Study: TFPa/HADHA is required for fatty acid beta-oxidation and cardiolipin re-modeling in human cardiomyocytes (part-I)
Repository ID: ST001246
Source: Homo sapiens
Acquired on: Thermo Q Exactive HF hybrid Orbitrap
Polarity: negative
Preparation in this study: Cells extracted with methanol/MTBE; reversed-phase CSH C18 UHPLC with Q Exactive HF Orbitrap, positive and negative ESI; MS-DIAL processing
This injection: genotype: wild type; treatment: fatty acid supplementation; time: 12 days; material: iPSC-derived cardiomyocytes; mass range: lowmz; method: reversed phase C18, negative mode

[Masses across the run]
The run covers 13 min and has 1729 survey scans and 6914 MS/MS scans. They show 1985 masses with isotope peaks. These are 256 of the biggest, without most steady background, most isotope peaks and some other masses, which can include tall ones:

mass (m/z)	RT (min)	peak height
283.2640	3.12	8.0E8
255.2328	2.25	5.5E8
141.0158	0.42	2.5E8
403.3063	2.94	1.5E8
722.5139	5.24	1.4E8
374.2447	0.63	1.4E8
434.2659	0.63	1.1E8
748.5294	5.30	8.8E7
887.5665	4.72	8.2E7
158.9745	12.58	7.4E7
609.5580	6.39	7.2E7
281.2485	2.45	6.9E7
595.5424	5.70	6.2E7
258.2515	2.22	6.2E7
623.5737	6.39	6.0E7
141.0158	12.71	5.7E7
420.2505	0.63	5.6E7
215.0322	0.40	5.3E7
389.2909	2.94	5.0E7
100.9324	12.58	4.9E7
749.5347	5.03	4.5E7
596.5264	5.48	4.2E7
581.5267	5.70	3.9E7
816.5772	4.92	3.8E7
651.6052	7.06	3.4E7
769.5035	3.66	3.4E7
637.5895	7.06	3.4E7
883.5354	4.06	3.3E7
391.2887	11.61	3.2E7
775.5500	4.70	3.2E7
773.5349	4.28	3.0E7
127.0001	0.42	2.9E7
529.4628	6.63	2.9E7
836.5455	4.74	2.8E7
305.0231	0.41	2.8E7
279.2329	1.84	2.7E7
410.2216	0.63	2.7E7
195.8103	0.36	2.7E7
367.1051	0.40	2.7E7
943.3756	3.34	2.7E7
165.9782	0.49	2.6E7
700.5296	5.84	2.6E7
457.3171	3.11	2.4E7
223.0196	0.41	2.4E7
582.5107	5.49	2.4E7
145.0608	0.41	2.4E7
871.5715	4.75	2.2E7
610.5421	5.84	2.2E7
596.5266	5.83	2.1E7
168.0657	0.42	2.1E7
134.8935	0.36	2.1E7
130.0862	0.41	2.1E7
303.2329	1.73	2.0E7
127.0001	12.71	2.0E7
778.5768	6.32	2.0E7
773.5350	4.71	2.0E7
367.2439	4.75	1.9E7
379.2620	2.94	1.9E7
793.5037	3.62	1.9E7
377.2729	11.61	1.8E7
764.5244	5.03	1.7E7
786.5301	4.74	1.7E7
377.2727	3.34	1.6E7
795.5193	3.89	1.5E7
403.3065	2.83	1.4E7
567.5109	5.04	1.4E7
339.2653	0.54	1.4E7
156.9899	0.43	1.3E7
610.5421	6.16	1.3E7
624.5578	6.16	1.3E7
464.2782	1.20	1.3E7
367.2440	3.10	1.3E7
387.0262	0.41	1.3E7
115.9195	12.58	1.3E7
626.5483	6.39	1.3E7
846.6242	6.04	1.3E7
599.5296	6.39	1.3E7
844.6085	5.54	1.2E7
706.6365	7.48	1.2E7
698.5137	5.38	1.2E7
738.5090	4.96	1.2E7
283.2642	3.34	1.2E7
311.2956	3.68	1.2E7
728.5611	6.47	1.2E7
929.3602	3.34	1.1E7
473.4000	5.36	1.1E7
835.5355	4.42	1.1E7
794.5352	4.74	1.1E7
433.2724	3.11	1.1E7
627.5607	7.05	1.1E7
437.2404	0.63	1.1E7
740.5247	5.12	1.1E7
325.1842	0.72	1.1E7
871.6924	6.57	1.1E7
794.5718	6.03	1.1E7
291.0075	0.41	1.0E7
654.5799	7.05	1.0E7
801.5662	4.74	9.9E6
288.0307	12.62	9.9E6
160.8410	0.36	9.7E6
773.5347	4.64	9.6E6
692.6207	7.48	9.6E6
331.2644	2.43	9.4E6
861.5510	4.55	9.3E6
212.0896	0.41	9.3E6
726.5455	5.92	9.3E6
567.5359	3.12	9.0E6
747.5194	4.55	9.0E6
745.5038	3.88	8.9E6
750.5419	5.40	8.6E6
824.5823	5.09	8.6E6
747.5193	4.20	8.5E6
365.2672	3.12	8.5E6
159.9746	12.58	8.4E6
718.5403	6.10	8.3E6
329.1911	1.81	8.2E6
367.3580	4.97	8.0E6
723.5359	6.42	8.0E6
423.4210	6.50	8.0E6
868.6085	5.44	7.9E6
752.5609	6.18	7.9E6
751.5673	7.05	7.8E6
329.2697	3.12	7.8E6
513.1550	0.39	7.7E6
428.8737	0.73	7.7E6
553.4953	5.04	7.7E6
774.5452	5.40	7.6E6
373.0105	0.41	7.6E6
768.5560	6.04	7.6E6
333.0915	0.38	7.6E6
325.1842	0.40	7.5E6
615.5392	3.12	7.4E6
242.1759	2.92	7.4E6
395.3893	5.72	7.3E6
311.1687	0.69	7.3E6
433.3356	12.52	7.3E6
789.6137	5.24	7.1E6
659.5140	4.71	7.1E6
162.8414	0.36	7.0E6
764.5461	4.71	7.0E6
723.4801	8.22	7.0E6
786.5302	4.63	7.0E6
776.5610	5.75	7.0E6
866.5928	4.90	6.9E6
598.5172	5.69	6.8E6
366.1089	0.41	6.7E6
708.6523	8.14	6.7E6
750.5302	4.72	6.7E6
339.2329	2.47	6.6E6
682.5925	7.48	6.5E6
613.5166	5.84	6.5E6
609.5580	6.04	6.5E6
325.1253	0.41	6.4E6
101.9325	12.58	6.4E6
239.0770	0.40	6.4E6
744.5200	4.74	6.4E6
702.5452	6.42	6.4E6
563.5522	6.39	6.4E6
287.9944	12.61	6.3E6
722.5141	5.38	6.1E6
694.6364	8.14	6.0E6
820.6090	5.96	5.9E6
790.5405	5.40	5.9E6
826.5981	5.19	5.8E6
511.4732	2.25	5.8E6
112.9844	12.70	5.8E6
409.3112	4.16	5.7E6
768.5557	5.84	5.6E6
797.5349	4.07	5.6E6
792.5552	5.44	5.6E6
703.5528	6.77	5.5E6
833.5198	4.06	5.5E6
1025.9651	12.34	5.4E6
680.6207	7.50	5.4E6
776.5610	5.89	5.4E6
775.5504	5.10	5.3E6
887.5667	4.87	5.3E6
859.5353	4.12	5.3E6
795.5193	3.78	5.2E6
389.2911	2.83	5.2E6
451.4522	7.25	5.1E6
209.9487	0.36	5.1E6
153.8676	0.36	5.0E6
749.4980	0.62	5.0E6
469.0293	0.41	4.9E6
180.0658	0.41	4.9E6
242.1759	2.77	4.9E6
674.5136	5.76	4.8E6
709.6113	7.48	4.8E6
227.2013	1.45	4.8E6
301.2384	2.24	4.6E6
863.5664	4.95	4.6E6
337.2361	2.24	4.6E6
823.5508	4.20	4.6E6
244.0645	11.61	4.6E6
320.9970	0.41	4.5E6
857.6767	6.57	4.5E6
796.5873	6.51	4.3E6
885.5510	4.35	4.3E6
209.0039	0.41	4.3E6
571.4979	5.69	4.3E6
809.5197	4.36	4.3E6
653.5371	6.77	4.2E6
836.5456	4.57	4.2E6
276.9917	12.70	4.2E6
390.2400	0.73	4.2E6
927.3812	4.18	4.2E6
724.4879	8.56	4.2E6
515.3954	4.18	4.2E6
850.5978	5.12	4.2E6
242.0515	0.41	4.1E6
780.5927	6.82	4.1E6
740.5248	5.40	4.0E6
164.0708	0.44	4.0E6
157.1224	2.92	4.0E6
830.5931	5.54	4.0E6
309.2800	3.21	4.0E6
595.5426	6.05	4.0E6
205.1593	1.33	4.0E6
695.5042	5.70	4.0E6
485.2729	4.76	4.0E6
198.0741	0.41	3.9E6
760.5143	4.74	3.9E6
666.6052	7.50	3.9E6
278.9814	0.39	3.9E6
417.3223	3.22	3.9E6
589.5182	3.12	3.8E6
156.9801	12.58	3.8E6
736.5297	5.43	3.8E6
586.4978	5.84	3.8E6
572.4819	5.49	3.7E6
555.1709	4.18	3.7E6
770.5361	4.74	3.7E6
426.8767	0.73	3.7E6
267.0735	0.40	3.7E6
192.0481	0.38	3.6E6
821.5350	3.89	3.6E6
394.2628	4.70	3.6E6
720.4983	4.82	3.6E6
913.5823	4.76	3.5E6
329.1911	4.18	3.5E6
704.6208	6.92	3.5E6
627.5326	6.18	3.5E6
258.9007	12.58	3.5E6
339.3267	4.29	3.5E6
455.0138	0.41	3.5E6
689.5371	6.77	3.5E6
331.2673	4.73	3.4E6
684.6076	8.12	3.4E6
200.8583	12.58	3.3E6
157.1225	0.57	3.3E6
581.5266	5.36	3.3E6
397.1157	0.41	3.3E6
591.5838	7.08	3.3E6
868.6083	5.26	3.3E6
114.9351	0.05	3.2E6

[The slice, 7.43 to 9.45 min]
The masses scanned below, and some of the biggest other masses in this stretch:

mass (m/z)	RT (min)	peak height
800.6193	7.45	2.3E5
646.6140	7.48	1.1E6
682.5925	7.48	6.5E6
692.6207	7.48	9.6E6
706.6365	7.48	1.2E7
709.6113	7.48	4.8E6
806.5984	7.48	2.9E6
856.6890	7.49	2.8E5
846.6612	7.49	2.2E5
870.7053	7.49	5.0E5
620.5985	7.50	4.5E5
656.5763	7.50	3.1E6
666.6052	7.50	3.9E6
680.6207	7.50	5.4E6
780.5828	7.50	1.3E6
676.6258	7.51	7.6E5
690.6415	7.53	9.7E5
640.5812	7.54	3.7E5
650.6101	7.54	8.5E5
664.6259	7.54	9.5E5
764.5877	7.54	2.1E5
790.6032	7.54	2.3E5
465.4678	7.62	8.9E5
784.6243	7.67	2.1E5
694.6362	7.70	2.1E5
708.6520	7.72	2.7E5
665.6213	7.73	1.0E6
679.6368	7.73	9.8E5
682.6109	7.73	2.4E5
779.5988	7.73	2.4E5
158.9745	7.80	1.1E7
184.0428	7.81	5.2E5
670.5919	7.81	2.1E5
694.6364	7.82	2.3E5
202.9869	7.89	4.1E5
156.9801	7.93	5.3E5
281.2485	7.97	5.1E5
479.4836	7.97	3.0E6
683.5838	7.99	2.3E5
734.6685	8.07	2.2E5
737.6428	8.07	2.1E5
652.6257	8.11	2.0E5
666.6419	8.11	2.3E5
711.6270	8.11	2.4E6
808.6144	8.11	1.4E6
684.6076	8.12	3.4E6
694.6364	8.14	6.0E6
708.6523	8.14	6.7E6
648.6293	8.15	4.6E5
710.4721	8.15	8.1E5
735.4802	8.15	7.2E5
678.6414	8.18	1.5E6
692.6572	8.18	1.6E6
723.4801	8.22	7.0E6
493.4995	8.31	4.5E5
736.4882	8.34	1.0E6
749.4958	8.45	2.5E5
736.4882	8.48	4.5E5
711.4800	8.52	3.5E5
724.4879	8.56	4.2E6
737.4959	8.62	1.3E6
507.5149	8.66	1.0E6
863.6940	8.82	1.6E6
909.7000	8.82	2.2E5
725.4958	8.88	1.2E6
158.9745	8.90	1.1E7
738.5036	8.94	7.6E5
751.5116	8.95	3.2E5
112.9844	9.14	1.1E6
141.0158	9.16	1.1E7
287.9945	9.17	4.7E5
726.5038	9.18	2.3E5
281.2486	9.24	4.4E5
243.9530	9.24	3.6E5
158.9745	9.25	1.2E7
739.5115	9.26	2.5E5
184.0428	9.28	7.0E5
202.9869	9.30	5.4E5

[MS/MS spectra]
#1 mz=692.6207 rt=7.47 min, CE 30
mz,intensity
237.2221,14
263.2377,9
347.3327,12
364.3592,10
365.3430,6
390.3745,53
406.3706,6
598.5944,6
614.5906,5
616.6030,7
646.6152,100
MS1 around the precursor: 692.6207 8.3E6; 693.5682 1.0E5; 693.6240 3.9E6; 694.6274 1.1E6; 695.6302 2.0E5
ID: The ion is C43H82NO5-. Estimated probability 1.00. Likely class: Sphingolipids.

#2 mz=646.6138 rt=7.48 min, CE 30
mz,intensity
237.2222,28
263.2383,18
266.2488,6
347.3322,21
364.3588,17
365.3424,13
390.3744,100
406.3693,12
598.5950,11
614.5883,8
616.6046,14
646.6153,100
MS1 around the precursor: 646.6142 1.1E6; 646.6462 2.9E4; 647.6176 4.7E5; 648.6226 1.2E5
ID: Comes out with scan 1, and the two masses fit one molecule, C42H81NO3, as [M+HCOO]- there and [M-H]- here. That would make the ion C42H80NO3-.

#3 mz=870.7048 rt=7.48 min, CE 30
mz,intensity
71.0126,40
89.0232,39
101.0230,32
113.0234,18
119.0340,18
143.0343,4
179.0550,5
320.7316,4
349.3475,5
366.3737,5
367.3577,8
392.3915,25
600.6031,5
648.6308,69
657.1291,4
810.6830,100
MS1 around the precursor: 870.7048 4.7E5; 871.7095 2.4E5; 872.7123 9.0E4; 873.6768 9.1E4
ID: Lipid HexCer 42:1;O2 (C48H93NO8, [M+CH3COO]-); chains and positions are not fixed. Estimated probability 0.98.

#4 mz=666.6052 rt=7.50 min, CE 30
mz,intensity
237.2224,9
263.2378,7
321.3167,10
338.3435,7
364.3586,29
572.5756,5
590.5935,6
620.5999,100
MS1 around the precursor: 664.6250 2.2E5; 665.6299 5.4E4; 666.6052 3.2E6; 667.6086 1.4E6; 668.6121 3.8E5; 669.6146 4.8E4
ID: The ion is C41H80NO5-. Estimated probability 1.00. Likely class: Sphingolipids.

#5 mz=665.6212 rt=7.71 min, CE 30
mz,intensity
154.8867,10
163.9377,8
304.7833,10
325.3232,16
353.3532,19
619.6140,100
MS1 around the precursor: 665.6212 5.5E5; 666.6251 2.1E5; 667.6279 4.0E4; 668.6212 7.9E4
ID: Assigned ions: 619.6140 C40H79N2O2-, 353.3532 C22H45N2O-, 325.3232 C20H41N2O-. The ion is C41H81N2O4-. Estimated probability 0.99.

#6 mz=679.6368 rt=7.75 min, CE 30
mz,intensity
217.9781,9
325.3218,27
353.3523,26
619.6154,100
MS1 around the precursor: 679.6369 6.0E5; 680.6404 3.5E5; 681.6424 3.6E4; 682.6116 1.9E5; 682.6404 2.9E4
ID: Comes out with scan 5, and together they fit one molecule, C40H80N2O2, as [M+HCOO]- there and [M+CH3COO]- here. So this ion is probably C42H83N2O4-.
Structure candidates for C40H80N2O2 [M+CH3COO]-, most likely first:
- 0.12 CCCCCCCCCCCCCCCCCCCC(=O)NCCNC(=O)CCCCCCCCCCCCCCCCC (in silico)
- 0.07 N-[2-methyl-3-(octadecanoylamino)propyl]octadecanamide, CCCCCCCCCCCCCCCCCC(=O)NCC(C)CNC(=O)CCCCCCCCCCCCCCCCC
- 0.81 something else

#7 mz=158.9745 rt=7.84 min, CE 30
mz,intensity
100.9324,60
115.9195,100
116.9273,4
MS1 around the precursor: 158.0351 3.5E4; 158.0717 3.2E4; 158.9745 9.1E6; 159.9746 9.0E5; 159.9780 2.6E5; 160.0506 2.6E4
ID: Reads as inorganic or metal-containing ion. Estimated probability 0.80.

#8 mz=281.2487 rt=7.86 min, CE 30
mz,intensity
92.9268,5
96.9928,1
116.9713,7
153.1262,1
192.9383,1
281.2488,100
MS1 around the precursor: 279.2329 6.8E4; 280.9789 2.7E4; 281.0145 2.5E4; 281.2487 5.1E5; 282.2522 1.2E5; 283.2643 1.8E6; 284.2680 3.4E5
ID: Reads as inorganic or metal-containing ion. A better scan would help confirm this. Estimated probability 0.78.

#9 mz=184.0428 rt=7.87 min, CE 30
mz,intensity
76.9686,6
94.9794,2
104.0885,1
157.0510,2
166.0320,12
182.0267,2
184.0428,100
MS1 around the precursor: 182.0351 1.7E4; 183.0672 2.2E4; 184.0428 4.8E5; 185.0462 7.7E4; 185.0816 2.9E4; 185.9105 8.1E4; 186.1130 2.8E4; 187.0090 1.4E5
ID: Mass differences fit H2O to 166.0320. Formula: undetermined. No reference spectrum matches.

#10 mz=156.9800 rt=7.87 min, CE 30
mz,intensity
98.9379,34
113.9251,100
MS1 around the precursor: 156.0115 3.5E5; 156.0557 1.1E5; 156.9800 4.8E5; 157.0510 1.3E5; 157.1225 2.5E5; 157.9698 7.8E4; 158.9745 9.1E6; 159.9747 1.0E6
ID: Reads as inorganic or metal-containing ion. Estimated probability 0.80. The spectrum may be mixed.

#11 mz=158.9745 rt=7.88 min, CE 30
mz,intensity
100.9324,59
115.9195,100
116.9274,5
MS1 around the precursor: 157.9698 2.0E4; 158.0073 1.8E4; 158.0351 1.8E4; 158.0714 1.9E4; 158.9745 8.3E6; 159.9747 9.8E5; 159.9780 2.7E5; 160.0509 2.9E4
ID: Reads as inorganic or metal-containing ion. Estimated probability 0.80.

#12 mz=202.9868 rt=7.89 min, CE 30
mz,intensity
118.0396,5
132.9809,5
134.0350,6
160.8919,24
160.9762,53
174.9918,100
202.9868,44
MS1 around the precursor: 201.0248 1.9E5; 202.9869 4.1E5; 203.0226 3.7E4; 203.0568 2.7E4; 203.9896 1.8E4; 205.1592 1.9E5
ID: Mass differences fit CO to 174.9918, C2H2O to 160.9762. Candidate ion formulas, none certain: C6H4ClN2O4-, score 0.34. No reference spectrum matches.

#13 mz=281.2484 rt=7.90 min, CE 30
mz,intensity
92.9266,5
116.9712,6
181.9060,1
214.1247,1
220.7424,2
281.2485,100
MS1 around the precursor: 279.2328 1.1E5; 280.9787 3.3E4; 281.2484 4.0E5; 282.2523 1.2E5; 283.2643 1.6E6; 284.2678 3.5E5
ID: Reads as inorganic or metal-containing ion. A better scan would help confirm this. Estimated probability 0.78.

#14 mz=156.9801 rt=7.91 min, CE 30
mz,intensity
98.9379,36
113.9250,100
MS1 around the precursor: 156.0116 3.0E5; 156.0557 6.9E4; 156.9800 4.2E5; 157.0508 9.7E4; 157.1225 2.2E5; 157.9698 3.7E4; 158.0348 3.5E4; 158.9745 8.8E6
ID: Reads as inorganic or metal-containing ion. Estimated probability 0.80.

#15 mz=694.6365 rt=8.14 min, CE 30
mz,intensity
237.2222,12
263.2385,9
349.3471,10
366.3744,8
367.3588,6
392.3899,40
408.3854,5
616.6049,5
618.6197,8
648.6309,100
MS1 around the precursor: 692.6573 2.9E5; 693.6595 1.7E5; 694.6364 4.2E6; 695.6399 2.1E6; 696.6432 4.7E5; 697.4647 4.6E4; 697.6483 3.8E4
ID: The ion is C43H84NO5-. Estimated probability 1.00.

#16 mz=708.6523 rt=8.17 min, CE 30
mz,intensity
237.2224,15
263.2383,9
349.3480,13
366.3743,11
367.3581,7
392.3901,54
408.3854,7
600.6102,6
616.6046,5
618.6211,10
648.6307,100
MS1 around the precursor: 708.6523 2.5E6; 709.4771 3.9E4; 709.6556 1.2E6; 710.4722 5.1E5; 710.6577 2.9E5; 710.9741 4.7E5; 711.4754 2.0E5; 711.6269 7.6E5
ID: Appears at about the same time as scan 15, and the two masses fit one molecule, C42H83NO3, as [M+HCOO]- there and [M+CH3COO]- here. Fragment formulas: 648.6307 C42H82NO3-, 392.3901 C26H50NO-, 349.3480 C24H45O-, 237.2224 C16H29O-. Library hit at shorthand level: Cer 42:1;O2 | C42H83NO3 | [M+CH3COO]-.

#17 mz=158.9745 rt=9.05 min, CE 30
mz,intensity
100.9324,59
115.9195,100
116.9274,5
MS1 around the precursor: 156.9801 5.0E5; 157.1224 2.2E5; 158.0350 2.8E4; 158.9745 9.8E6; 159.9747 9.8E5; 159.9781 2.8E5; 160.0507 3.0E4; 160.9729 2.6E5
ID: Reads as inorganic or metal-containing ion. Estimated probability 0.80.

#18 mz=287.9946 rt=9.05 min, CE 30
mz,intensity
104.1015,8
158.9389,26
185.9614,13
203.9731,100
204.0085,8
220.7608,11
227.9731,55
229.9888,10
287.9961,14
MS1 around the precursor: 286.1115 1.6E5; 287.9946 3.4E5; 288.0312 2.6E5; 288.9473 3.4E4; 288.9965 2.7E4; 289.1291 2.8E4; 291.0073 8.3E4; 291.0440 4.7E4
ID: Reads as inorganic or metal-containing ion. Estimated probability 0.80.

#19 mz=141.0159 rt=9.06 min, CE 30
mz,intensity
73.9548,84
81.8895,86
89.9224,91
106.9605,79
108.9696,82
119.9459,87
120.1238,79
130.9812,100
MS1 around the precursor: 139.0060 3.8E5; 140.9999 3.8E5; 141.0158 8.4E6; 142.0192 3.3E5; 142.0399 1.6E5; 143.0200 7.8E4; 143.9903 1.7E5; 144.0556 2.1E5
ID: Reads as inorganic or metal-containing ion. Estimated probability 0.65.

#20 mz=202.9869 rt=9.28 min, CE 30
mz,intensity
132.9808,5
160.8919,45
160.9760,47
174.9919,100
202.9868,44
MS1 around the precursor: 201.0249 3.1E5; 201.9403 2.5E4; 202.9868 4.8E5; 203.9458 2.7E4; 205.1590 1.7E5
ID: Mass differences fit CO to 174.9919, C2H2O to 160.9760. Formula: undetermined. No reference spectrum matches.

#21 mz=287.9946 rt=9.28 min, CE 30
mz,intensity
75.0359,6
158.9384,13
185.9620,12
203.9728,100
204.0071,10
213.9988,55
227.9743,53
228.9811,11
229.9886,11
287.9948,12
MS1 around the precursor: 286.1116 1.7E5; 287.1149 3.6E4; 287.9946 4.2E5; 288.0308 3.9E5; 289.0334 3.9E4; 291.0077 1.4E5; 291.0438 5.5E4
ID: Reads as inorganic or metal-containing ion. Estimated probability 0.80.

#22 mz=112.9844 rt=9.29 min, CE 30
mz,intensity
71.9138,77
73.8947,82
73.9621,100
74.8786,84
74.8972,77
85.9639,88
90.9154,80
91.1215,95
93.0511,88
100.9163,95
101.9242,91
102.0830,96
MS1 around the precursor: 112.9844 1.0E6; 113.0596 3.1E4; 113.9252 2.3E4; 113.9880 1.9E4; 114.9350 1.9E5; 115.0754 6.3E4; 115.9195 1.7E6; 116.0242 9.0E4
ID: Reads as inorganic or metal-containing ion. Estimated probability 0.65.

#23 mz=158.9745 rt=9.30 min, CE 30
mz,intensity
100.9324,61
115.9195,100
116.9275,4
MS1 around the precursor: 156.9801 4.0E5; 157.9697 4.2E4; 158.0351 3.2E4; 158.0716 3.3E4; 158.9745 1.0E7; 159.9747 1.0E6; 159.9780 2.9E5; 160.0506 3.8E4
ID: Reads as inorganic or metal-containing ion. Estimated probability 0.80.

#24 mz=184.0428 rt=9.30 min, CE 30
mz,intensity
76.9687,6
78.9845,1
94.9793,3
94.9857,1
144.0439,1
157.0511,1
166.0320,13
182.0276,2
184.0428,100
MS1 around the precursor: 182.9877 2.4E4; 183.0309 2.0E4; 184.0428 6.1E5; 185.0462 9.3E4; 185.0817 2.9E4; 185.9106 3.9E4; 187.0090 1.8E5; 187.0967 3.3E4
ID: Mass differences fit H2O to 166.0320. Formula: undetermined. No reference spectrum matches.

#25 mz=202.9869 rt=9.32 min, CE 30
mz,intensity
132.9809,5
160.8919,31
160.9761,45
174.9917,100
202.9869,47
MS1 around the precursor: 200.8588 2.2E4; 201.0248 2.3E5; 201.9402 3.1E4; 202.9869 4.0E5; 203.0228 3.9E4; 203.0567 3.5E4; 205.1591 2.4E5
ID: Mass differences fit CO to 174.9917, C2H2O to 160.9761. Formula: undetermined. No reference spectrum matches.

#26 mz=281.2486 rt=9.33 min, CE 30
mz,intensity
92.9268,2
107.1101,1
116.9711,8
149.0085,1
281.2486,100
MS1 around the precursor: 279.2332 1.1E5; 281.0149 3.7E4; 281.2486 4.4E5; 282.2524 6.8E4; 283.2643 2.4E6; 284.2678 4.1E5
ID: Best ion formula, uncertain: C18H33O2-.

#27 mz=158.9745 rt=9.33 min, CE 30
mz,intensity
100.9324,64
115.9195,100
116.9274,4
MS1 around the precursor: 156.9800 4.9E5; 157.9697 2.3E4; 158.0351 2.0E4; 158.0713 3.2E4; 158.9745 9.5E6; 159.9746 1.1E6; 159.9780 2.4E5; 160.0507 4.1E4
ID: Reads as inorganic or metal-containing ion. Estimated probability 0.80.

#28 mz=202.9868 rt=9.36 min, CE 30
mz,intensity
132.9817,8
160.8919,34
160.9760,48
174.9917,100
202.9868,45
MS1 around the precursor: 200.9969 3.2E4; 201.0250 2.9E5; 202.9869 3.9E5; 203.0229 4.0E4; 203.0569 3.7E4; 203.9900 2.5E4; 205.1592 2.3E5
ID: Mass differences fit CO to 174.9917, C2H2O to 160.9760. Formula: undetermined. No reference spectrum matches.

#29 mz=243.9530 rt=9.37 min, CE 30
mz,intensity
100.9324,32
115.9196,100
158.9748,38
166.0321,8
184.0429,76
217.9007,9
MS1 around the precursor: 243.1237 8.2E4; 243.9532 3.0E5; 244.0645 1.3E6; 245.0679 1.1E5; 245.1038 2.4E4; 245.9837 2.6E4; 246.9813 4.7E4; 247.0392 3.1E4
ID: Reads as inorganic or metal-containing ion. Estimated probability 0.80. The spectrum may be mixed.

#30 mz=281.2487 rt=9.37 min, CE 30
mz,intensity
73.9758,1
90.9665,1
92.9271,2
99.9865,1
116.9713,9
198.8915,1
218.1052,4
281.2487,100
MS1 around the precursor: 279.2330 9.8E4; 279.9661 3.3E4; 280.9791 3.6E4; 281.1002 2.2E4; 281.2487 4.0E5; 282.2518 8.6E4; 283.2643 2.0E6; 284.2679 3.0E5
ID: Reads as inorganic or metal-containing ion. A better scan would help confirm this. Estimated probability 0.78.

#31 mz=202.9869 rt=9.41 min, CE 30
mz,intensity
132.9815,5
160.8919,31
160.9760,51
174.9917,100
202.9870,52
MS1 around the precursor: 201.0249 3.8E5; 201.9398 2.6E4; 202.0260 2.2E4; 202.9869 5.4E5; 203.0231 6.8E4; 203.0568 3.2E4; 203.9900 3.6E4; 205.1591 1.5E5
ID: Mass differences fit CO to 174.9917, C2H2O to 160.9760. Formula: undetermined. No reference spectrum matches.

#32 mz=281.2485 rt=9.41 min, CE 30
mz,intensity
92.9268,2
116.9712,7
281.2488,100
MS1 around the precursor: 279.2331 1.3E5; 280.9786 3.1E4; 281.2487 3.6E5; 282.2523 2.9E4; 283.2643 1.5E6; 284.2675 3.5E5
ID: Reads as inorganic or metal-containing ion. A better scan would help confirm this. Estimated probability 0.78.

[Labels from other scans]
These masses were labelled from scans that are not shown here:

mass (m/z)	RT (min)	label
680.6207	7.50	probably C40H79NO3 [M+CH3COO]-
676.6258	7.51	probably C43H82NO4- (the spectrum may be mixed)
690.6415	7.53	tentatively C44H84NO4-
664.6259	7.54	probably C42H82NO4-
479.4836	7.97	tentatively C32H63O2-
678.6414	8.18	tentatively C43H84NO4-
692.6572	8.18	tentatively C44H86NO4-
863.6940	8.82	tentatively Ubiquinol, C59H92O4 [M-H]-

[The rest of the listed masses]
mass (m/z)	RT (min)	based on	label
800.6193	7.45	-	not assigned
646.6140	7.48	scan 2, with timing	probably [M-H]- of the molecule that gives 692.6207 (C42H81NO3)
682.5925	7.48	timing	probably [M+Cl]- of the molecule that gives 692.6207 (C42H81NO3)
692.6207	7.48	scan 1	C43H82NO5-, which with 646.6140, 706.6365, 682.5925 and 709.6113 fits [M+HCOO]- of C42H81NO3
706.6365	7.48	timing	probably [M+CH3COO]- of the molecule that gives 692.6207 (C42H81NO3)
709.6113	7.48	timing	probably [M+NO3]- of the molecule that gives 692.6207 (C42H81NO3)
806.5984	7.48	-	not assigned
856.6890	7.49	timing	probably [M+HCOO]- of the molecule that gives 870.7053 (HexCer 42:1;O2)
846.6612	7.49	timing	probably [M+Cl]- of the molecule that gives 870.7053 (HexCer 42:1;O2)
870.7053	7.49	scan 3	HexCer 42:1;O2, C48H93NO8 [M+CH3COO]-
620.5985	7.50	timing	probably [M-H]- of the molecule that gives 680.6207 (C40H79NO3)
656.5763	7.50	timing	probably [M+Cl]- of the molecule that gives 680.6207 (C40H79NO3)
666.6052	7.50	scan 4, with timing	probably [M+HCOO]- of the molecule that gives 680.6207 (C40H79NO3)
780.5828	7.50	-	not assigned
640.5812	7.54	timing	probably [M+Cl]- of the molecule that gives 664.6259 (C40H79NO2)
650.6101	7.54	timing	probably [M+HCOO]- of the molecule that gives 664.6259 (C40H79NO2)
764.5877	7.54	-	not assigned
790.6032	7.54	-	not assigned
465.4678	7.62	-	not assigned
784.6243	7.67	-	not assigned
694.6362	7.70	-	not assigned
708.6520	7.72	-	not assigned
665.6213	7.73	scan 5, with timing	probably [M+HCOO]- of the molecule that gives 679.6368 (C40H80N2O2)
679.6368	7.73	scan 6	probably C40H80N2O2 [M+CH3COO]-
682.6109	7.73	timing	probably [M+NO3]- of the molecule that gives 679.6368 (C40H80N2O2)
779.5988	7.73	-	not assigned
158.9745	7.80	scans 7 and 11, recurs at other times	probably an inorganic or metal-containing ion (perhaps background, or a peak's tail)
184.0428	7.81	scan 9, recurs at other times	not assigned (perhaps background, or a peak's tail)
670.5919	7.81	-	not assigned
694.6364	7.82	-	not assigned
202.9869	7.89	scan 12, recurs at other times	not assigned (perhaps background, or a peak's tail)
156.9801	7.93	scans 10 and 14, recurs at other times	probably an inorganic or metal-containing ion (perhaps background, or a peak's tail)
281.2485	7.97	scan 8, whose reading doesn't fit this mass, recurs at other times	not assigned (perhaps background, or a peak's tail)
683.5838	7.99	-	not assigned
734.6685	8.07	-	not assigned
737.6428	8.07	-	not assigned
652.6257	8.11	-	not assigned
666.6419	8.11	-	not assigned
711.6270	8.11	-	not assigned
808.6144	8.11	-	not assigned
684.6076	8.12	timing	probably [M+Cl]- of the molecule that gives 708.6523 (putatively Cer 42:1;O2)
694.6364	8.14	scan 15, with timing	probably [M+HCOO]- of the molecule that gives 708.6523 (putatively Cer 42:1;O2)
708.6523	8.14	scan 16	putatively Cer 42:1;O2, C42H83NO3 [M+CH3COO]-
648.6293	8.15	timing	probably [M-H]- of the molecule that gives 708.6523 (putatively Cer 42:1;O2)
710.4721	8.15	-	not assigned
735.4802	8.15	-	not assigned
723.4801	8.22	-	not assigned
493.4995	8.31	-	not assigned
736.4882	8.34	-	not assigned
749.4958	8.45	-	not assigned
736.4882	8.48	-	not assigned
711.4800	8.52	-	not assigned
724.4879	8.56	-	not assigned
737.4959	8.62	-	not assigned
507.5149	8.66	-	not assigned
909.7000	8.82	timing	probably [M+HCOO]- of the molecule that gives 863.6940 (tentatively Ubiquinol)
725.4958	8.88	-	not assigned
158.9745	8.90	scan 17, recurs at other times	probably an inorganic or metal-containing ion (perhaps background, or a peak's tail)
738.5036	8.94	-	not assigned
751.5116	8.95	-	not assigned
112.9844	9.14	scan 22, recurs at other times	probably an inorganic or metal-containing ion (perhaps background, or a peak's tail)
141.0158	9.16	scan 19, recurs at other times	probably an inorganic or metal-containing ion (perhaps background, or a peak's tail)
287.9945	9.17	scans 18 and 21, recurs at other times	probably an inorganic or metal-containing ion (perhaps background, or a peak's tail)
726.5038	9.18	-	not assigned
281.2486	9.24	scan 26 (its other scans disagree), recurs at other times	tentatively C18H33O2- (perhaps background, or a peak's tail)
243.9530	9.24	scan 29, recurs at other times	probably an inorganic or metal-containing ion (perhaps background, or a peak's tail)
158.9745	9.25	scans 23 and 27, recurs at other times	probably an inorganic or metal-containing ion (perhaps background, or a peak's tail)
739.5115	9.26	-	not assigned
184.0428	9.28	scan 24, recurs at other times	not assigned (perhaps background, or a peak's tail)
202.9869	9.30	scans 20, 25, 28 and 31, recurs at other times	not assigned (perhaps background, or a peak's tail)

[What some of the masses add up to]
- At 7.48 min, 5 masses probably come from one molecule, C42H81NO3: 692.6207 [M+HCOO]-, 646.6140 [M-H]-, 706.6365 [M+CH3COO]-, 682.5925 [M+Cl]- and 709.6113 [M+NO3]-.
- At 7.49 min, 3 masses probably come from one molecule, HexCer 42:1;O2 (C48H93NO8): 870.7053 [M+CH3COO]-, 856.6890 [M+HCOO]- and 846.6612 [M+Cl]-.
- At 7.50 min, 4 masses probably come from one molecule, C40H79NO3: 680.6207 [M+CH3COO]-, 620.5985 [M-H]-, 666.6052 [M+HCOO]- and 656.5763 [M+Cl]-.
- At 7.54 min, 3 masses probably come from one molecule, C40H79NO2: 664.6259 [M+CH3COO]-, 650.6101 [M+HCOO]- and 640.5812 [M+Cl]-.
- At 7.73 min, 3 masses probably come from one molecule, C40H80N2O2: 679.6368 [M+CH3COO]-, 665.6213 [M+HCOO]- and 682.6109 [M+NO3]-.
- At 8.14 min, 4 masses probably come from one molecule, putatively Cer 42:1;O2 (C42H83NO3): 708.6523 [M+CH3COO]-, 648.6293 [M-H]-, 694.6364 [M+HCOO]- and 684.6076 [M+Cl]-.
- At 8.82 min, 2 masses probably come from one molecule, tentatively Ubiquinol (C59H92O4): 863.6940 [M-H]- and 909.7000 [M+HCOO]-.